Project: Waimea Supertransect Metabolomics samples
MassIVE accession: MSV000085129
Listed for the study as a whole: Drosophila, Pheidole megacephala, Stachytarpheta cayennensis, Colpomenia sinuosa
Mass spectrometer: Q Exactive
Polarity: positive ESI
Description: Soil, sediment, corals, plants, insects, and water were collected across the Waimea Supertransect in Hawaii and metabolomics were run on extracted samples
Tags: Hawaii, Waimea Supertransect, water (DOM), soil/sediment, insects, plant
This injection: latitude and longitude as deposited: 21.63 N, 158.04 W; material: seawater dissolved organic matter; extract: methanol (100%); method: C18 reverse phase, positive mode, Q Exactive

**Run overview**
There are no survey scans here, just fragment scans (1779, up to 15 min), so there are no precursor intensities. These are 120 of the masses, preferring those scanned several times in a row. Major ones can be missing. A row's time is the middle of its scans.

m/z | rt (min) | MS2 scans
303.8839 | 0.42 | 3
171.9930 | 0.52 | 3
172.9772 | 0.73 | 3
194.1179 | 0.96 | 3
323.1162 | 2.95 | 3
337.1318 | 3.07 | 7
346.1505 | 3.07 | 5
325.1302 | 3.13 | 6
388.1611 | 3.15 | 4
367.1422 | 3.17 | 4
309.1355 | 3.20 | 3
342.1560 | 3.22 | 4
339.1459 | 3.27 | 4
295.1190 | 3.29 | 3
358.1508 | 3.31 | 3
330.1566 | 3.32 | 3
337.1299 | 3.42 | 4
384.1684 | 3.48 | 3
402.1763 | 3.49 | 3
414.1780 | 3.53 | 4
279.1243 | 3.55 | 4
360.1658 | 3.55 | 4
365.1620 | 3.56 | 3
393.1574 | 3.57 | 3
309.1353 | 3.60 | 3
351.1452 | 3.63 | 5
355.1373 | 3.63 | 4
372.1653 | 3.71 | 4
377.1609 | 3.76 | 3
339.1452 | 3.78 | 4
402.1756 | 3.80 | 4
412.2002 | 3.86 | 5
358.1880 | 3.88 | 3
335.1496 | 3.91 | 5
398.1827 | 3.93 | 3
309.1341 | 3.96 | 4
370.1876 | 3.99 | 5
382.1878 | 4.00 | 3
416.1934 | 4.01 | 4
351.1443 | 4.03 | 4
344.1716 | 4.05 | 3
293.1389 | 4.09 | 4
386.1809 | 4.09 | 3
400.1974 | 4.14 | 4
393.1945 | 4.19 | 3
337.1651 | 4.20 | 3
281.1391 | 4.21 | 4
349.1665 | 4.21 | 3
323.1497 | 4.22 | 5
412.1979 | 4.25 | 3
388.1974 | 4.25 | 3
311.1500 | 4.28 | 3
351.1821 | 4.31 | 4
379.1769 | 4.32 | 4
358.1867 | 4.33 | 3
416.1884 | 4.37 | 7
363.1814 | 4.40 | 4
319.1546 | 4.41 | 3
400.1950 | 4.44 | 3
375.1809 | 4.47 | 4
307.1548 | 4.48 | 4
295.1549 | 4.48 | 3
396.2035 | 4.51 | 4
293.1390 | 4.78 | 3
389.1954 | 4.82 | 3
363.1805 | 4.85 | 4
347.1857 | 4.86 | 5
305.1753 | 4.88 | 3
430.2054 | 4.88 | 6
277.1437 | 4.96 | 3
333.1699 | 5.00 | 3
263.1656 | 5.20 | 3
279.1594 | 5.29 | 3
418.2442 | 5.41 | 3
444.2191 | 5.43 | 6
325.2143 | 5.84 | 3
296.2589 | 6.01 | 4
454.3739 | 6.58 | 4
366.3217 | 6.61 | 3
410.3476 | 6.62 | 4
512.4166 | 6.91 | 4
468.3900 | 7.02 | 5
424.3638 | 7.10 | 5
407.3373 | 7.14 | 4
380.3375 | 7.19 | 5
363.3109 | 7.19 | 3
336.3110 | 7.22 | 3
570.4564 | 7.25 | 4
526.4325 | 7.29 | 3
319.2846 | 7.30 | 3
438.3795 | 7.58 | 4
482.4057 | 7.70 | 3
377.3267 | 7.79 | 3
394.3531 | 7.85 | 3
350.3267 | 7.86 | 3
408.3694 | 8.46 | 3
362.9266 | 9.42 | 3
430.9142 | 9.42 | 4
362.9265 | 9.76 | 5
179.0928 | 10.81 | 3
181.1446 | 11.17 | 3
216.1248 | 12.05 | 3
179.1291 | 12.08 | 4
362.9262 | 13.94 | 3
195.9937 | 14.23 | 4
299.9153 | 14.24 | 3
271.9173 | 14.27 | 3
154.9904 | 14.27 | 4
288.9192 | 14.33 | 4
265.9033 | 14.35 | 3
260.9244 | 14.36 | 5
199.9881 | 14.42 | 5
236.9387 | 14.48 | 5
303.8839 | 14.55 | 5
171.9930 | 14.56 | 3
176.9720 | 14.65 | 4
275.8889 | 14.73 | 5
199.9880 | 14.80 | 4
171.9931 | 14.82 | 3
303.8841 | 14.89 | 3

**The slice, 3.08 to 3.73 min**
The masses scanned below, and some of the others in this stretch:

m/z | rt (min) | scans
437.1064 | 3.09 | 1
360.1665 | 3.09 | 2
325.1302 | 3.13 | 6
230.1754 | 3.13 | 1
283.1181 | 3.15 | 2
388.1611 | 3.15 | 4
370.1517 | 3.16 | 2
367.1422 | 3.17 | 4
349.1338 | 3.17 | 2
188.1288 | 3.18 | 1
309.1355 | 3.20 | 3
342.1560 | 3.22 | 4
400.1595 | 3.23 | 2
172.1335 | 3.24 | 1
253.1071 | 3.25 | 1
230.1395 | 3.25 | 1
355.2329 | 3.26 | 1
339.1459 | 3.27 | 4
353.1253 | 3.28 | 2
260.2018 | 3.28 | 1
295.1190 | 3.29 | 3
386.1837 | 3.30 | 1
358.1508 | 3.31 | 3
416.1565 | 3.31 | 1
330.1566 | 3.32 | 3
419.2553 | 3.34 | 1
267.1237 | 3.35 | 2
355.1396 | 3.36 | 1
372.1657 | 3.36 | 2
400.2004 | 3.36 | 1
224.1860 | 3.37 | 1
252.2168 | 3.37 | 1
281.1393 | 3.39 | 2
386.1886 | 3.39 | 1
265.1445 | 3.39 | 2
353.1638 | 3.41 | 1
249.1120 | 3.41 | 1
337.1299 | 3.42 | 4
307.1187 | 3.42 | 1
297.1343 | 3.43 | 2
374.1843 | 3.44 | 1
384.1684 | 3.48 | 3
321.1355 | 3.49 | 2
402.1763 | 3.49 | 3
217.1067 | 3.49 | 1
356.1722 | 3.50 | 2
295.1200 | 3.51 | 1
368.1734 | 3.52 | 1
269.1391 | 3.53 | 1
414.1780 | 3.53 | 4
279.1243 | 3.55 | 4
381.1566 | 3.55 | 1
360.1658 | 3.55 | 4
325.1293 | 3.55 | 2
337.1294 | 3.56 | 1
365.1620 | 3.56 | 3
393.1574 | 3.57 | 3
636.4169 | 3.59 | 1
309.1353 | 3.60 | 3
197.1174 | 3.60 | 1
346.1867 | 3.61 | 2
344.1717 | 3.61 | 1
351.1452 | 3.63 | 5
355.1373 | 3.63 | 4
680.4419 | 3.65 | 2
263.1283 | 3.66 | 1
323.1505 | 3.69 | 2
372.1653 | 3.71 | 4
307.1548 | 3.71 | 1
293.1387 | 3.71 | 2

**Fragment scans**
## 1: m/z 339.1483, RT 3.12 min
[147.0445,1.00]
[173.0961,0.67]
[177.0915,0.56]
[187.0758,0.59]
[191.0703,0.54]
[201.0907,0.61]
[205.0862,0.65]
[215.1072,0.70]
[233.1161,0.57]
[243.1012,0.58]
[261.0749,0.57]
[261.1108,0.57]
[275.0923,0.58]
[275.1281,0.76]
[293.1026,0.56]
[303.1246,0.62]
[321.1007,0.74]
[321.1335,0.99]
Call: Reads as calcium adduct ion (CaC17H26NO2Na+). (p = 0.54)

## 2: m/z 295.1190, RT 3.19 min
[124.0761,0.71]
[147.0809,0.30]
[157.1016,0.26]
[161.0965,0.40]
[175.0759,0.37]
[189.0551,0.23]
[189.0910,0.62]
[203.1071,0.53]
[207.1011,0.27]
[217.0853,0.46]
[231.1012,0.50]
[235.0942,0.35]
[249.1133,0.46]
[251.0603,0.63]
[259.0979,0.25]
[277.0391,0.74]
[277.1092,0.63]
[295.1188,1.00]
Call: Reads as calcium adduct ion (CaC12H24O4Na+). (p = 0.55)

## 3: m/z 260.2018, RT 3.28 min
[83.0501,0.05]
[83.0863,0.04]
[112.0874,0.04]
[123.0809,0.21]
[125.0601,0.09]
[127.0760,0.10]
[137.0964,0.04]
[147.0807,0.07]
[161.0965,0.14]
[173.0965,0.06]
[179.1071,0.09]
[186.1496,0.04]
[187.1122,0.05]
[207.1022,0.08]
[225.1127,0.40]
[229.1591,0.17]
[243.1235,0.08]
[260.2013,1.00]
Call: Fragment formulas: 229.1591 C16H21O+, 123.0809 C8H11O+. Tentative composition C17H26NO+.

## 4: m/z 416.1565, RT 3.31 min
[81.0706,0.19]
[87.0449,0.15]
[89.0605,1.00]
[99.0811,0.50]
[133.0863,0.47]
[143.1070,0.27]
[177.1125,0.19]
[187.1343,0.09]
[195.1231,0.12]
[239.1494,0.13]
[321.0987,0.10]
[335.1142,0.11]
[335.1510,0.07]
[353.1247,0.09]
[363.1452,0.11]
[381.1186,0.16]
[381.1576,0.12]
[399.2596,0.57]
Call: C18H26NO10+; most likely C18H22O10 as [M+NH4]+. No structure assigned. A better scan would help confirm this. (p = 0.75)

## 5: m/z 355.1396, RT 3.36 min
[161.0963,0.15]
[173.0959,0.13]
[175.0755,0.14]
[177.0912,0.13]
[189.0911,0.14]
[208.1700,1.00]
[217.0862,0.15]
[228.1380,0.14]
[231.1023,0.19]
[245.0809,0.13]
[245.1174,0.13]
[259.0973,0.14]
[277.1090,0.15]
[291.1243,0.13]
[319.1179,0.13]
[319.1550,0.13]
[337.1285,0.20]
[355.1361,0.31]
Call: Mass differences fit CH2O2 + H2O to 291.1243, C6H12O6 to 175.0755. Fragments: 337.1285 C17H21O7+, 277.1090 C15H17O5+, 259.0973 C15H15O4+, 231.1023 C14H15O3+, 217.0862 C13H13O3+, 161.0963 C11H13O+. C17H23O8+; most likely C17H22O8 as [M+H]+. No structure assigned. (p = 0.81).
Chance of each structure for C17H22O8 [M+H]+: CC(=O)OCC1=C2C(=CC3(C)CCC(O)(O3)C(C)(O)CC2O)OC1=O, p=26%; CC(=O)C(O)C1=C2C(=CC3(C)CCC(O)(O3)C(C)(O)CC2O)OC1=O, p=3%; other, p=71%

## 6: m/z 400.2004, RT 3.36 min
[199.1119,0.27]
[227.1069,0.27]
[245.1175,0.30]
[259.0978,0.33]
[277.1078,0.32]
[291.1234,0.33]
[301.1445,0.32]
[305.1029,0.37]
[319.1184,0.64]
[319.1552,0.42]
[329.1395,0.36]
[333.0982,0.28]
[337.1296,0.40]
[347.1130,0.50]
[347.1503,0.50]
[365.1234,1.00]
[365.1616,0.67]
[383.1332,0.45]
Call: Unassigned.

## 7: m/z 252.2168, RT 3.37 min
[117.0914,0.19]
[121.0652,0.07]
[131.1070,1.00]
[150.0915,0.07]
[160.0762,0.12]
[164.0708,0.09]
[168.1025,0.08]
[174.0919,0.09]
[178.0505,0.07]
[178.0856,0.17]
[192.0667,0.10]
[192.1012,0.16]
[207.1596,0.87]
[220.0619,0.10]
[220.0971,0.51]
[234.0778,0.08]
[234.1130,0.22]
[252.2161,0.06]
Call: Mass differences fit C2H7N to 207.1596. C12H30NO4+; most likely C12H26O4 as [M+NH4]+. No structure assigned. A better scan would help confirm this. (p = 0.85)

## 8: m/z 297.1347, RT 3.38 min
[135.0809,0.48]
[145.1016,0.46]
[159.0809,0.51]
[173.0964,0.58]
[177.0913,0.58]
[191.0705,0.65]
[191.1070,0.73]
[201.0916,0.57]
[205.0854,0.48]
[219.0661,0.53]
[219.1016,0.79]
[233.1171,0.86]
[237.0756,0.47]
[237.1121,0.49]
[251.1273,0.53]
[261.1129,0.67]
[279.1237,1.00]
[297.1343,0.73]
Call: Assigned product ions: 279.1237 C15H19O5+, 261.1129 C15H17O4+, 233.1171 C14H17O3+, 219.1016 C13H15O3+, 191.1070 C12H15O2+, 191.0705 C11H11O3+. C15H21O6+; most likely C15H20O6 as [M+H]+. No structure assigned. (p = 0.79)

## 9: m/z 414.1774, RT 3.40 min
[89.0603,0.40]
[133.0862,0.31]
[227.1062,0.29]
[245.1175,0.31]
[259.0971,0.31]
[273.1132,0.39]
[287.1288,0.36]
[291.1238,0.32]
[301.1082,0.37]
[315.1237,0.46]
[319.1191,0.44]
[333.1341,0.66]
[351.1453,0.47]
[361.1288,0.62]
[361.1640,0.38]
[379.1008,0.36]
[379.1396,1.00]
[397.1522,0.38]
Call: Likely metal adduct ion. (p = 0.74)

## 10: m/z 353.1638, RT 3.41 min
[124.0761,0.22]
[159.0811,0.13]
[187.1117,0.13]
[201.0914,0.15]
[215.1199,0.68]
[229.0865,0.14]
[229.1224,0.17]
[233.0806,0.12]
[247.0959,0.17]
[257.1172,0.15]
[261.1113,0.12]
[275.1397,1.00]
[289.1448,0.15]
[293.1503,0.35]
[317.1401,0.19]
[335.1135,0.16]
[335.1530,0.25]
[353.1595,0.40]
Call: Ranked ion formulas (unconfirmed): C17H26N2O4P+, score 0.17.

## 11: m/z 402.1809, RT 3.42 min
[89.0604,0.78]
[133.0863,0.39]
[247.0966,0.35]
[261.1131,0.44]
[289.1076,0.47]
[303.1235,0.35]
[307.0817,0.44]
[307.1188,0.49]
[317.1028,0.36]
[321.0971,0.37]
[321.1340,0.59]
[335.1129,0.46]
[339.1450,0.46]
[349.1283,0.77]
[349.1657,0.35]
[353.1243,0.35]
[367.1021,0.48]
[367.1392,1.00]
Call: Reads as calcium adduct ion (CaC17H32NO7+). (p = 0.85)

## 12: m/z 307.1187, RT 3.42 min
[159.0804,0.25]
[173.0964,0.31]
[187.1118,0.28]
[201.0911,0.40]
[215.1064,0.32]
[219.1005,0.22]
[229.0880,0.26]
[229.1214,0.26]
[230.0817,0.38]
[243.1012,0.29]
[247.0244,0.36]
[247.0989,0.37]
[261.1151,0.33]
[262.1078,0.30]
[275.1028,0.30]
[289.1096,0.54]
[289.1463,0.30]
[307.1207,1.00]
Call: Mass differences fit H2O to 289.1096, CH2O2 to 261.1151, C2H4O2 to 247.0989. Peaks explained: 289.1096 C16H17O5+, 247.0989 C14H15O4+, 229.0880 C14H13O3+, 201.0911 C13H13O2+, 187.1118 C13H15O+, 173.0964 C12H13O+. Tentative composition C16H19O6+.

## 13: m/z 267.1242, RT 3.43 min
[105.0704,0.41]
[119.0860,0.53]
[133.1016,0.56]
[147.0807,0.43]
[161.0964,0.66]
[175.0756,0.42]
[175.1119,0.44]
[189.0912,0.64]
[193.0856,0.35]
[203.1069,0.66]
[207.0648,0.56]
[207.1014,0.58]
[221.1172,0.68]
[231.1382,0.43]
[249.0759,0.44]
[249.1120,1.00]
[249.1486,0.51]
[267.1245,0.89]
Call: Fragment formulas: 221.1172 C13H17O3+, 203.1069 C13H15O2+, 189.0912 C12H13O2+, 161.0964 C11H13O+. The ion is C14H19O5+. (p = 0.99).
Chance of each structure for C14H18O5 [M+H]+: CC1C(=O)OC2C(=O)C3(CCC(=O)O3)C(C)CCC12, p=10%; other, p=90%

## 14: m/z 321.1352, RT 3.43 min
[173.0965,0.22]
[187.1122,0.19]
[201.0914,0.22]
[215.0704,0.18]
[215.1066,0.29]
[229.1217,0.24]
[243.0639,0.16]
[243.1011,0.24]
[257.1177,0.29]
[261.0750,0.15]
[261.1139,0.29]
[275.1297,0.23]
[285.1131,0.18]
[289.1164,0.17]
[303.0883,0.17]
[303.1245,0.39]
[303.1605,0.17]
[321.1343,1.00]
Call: Mass differences fit CH2O2 to 275.1297, C2H4O2 to 261.1139. C17H21O6+; most likely C17H20O6 as [M+H]+. No structure assigned. (p = 0.81)

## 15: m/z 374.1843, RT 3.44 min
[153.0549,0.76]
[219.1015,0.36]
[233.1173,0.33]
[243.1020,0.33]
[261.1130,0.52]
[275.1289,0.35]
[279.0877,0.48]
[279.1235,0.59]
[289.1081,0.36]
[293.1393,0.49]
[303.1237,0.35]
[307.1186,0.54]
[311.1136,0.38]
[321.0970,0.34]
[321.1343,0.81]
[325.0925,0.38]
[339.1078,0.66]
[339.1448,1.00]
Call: Likely metal adduct ion. (p = 0.68)

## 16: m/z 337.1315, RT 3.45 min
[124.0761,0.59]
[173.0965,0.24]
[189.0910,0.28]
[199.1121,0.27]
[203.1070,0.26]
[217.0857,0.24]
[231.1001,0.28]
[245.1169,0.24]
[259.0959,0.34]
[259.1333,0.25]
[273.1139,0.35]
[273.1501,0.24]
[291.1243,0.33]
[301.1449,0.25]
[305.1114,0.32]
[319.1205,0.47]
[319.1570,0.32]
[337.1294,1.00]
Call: Comes out with scan 5, and the two masses fit one molecule, C17H22O8, as [M+H]+ there and [M+H-H2O]+ here. Without that clue: Ranked ion formulas (unconfirmed): C18H17N4O3+, score 0.12.

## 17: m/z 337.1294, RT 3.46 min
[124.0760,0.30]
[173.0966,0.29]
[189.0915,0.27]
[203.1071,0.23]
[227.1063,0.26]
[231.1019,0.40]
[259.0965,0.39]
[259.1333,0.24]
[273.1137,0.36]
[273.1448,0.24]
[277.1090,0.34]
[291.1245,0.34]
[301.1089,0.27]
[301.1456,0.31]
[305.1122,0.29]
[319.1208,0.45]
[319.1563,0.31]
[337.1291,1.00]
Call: Comes out with scan 5, and together they fit one molecule, C17H22O8, as [M+H]+ there and [M+H-H2O]+ here. The ion is then C17H21O7+.

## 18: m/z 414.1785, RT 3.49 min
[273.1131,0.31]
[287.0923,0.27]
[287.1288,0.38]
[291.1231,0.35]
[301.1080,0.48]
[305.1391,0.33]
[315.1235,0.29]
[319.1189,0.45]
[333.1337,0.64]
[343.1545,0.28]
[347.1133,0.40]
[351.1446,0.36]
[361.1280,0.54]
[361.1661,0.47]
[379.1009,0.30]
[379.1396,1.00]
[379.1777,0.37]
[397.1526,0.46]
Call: Likely metal adduct ion. (p = 0.74)

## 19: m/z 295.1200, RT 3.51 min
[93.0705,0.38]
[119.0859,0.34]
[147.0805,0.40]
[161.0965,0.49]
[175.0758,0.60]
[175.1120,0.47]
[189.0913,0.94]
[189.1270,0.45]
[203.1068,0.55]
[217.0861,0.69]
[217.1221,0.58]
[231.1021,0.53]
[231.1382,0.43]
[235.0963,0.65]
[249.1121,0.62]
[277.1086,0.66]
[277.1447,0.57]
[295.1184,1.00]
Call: Tentative composition C15H19O6+. (p = 0.79)

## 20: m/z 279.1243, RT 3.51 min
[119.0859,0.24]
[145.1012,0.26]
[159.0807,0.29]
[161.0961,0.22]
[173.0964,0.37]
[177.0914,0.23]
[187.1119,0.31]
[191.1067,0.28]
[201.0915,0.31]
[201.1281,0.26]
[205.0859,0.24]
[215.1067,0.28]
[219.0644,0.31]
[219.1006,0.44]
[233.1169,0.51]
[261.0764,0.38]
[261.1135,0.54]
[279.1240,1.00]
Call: Peaks explained: 261.1135 C15H17O4+, 201.0915 C13H13O2+, 187.1119 C13H15O+, 173.0964 C12H13O+. C15H19O5+; most likely C15H18O5 as [M+H]+. No structure assigned. (p = 0.81)

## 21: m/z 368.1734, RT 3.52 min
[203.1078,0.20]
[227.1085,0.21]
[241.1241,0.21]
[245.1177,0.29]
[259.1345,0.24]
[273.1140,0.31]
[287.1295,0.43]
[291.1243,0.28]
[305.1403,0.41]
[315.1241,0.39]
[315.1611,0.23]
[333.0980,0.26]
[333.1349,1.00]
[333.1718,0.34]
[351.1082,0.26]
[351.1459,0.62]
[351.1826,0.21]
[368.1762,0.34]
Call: No annotation.

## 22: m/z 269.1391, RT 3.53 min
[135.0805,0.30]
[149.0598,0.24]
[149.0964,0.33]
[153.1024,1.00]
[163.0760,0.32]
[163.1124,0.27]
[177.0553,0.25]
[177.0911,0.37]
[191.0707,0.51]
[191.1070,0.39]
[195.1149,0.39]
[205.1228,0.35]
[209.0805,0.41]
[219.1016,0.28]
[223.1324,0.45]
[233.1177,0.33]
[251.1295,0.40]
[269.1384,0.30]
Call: Mass differences fit H2O to 251.1295, 2 H2O to 233.1177, CH2O2 + H2O to 205.1228. The ion is C14H21O5+. (p = 0.95)

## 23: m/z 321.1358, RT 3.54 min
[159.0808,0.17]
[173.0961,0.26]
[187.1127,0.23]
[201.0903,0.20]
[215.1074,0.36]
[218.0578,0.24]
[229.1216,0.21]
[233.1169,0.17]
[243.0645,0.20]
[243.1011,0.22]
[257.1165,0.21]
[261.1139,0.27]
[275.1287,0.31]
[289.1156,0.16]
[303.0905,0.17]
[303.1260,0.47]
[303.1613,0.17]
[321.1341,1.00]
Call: Mass differences fit H2O to 303.1260. Assigned ions: 275.1287 C16H19O4+, 261.1139 C15H17O4+, 215.1074 C14H15O2+, 187.1127 C13H15O+, 173.0961 C12H13O+, 159.0808 C11H11O+. C17H21O6+; most likely C17H20O6 as [M+H]+. No structure assigned. (p = 0.80)

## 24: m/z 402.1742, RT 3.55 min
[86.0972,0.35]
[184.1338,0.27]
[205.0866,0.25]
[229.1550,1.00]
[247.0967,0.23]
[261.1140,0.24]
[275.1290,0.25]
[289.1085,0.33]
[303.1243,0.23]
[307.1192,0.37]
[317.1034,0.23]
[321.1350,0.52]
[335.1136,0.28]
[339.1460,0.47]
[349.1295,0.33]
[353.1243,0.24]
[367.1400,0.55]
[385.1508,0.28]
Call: Assigned product ions: 367.1400 C18H23O8+, 339.1460 C17H23O7+, 321.1350 C17H21O6+. The ion is C18H28NO9+. (p = 0.99)

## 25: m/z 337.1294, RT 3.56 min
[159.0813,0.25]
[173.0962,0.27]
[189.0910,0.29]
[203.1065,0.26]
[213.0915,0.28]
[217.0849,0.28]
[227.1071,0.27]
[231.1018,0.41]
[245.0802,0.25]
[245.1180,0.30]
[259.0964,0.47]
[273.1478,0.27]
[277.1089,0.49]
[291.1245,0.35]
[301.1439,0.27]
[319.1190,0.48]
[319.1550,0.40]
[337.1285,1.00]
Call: Mass differences fit H2O to 319.1190, CH2O2 to 291.1245, C2H4O2 to 277.1089. Fragment formulas: 319.1190 C17H19O6+, 277.1089 C15H17O5+, 259.0964 C15H15O4+. Tentative composition C17H21O7+. Possibly formed in the source. (p = 0.81)

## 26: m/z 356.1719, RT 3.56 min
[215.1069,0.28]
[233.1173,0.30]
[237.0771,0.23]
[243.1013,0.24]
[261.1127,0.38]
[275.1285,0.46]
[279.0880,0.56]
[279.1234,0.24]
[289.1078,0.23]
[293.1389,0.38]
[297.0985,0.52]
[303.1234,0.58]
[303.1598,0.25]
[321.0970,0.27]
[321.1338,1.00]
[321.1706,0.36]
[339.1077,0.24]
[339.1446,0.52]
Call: Reads as calcium adduct ion (CaC13H32O8+). (p = 0.91)

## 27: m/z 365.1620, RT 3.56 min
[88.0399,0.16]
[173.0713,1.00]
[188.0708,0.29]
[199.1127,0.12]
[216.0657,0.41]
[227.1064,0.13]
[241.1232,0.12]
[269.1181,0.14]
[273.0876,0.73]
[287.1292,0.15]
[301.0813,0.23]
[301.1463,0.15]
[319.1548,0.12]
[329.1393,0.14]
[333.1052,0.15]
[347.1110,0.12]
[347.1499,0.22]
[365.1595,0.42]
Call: Mass differences fit CH2O2 + H2O to 301.1463. The ion is C19H25O7+. A better scan would help confirm this. Some main peaks are unassigned, so the spectrum may be mixed.

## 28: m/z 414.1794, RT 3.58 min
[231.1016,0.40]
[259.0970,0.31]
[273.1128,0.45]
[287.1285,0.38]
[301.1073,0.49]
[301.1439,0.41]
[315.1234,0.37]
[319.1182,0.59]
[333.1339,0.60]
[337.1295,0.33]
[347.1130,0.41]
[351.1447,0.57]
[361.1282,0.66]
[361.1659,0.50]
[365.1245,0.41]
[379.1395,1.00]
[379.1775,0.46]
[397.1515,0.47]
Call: Likely metal adduct ion. A better scan would help confirm this. (p = 0.73)

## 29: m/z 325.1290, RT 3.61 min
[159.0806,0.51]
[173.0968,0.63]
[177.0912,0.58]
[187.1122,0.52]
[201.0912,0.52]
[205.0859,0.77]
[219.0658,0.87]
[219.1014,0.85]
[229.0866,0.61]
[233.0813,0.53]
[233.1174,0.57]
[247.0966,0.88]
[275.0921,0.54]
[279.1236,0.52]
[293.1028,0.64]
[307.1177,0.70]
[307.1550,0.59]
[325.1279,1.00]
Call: Mass differences fit CH4O to 293.1028, CH2O2 to 279.1236. C16H21O7+; most likely C16H20O7 as [M+H]+. No structure assigned. (p = 0.86)

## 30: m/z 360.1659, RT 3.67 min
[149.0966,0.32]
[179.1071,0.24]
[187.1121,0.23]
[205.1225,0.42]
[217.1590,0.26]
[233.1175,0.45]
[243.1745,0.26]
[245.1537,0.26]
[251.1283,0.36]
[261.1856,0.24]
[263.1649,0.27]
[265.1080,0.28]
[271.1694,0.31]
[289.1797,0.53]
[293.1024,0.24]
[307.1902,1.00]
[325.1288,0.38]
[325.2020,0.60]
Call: Mass differences fit H2O + NH3 to 325.1288. C16H26NO8+; most likely C16H22O8 as [M+NH4]+. No structure assigned. (p = 0.93)

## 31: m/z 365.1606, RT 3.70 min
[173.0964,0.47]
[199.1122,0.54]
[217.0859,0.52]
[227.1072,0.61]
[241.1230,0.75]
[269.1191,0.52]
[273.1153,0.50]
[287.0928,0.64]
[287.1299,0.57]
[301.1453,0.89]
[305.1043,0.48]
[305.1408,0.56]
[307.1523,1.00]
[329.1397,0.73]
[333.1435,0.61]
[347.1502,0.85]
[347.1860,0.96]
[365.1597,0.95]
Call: Mass differences fit H2O to 347.1502, 2 H2O to 329.1397, C2H4O2 to 305.1408, CH2O2 + H2O to 301.1453. Fragments: 347.1502 C19H23O6+, 329.1397 C19H21O5+, 301.1453 C18H21O4+, 241.1230 C16H17O2+. C19H25O7+; most likely C19H24O7 as [M+H]+. No structure assigned. (p = 0.84)

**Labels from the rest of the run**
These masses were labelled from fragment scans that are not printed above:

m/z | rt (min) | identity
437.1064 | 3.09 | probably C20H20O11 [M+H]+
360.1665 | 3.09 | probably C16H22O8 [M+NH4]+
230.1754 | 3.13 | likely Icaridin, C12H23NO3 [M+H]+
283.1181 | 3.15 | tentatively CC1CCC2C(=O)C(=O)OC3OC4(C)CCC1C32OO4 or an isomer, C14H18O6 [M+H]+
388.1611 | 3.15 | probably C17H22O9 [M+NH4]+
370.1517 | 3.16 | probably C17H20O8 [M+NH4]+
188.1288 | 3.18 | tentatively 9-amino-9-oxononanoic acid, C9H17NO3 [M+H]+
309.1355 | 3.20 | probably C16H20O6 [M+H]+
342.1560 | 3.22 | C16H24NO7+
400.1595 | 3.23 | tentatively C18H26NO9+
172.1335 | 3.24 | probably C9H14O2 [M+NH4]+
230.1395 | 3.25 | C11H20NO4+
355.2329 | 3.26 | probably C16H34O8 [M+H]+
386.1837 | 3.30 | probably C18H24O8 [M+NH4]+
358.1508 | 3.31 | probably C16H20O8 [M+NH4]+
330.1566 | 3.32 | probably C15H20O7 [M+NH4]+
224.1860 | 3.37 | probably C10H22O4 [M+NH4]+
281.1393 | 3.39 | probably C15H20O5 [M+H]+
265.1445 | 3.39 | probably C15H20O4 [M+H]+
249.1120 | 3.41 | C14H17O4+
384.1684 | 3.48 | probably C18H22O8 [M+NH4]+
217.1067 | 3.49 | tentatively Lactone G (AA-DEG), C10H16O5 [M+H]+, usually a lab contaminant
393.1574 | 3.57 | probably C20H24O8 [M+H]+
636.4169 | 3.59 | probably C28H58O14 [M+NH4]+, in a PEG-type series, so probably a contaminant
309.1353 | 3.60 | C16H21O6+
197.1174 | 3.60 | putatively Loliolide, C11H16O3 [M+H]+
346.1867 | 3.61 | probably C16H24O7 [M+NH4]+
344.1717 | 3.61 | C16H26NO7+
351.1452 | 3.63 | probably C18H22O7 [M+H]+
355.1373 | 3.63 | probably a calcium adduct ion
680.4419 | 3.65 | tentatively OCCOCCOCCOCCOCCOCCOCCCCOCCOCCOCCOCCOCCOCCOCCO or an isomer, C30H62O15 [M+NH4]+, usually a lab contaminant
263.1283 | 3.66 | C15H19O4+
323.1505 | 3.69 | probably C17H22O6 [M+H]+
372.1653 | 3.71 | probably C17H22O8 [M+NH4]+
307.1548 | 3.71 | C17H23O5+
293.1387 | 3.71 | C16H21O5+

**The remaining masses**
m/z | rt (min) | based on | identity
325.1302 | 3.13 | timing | probably [M+H-H2O]+ of the molecule that gives 360.1665 (C16H22O8)
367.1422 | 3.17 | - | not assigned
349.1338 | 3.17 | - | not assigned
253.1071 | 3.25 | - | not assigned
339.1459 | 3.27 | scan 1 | probably a calcium adduct ion
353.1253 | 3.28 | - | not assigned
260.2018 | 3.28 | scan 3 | tentatively C17H26NO+
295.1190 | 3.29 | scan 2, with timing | probably [M+H-H2O]+ of the molecule that gives 330.1566 (C15H20O7)
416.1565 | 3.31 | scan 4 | probably C18H22O10 [M+NH4]+
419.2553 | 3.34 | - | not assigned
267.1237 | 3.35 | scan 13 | C14H19O5+
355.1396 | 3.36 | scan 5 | probably C17H22O8 [M+H]+
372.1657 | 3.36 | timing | probably [M+NH4]+ of the molecule that gives 355.1396 (C17H22O8)
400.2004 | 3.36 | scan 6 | not assigned
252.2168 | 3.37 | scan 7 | probably C12H26O4 [M+NH4]+
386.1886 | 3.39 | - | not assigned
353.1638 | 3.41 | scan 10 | not assigned
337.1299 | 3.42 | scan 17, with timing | probably [M+H-H2O]+ of the molecule that gives 355.1396 (C17H22O8)
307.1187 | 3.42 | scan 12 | tentatively C16H19O6+
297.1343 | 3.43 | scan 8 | probably C15H20O6 [M+H]+
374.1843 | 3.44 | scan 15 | probably a metal adduct ion
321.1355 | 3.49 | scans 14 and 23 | probably C17H20O6 [M+H]+
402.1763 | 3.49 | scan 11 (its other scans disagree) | probably a calcium adduct ion
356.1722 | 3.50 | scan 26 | probably a calcium adduct ion
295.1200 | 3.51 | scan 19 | tentatively C15H19O6+
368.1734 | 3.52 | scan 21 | not assigned
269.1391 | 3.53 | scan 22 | C14H21O5+
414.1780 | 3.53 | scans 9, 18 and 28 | probably a metal adduct ion
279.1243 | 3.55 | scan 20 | probably C15H18O5 [M+H]+
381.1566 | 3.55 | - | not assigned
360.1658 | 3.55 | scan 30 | probably C16H22O8 [M+NH4]+
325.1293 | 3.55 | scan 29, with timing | probably [M+H-H2O]+ of the molecule that gives 360.1658 (C16H22O8)
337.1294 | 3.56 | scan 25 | tentatively C17H21O7+
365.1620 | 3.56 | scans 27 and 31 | probably C19H24O7 [M+H]+

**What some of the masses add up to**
- At 3.09 min, 2 masses probably come from one molecule, C16H22O8: 360.1665 [M+NH4]+ and 325.1302 [M+H-H2O]+.
- At 3.32 min, 2 masses probably come from one molecule, C15H20O7: 330.1566 [M+NH4]+ and 295.1190 [M+H-H2O]+.
- At 3.36 min, 3 masses probably come from one molecule, C17H22O8: 355.1396 [M+H]+, 372.1657 [M+NH4]+ and 337.1299 [M+H-H2O]+.
- At 3.55 min, 2 masses probably come from one molecule, C16H22O8: 360.1658 [M+NH4]+ and 325.1293 [M+H-H2O]+.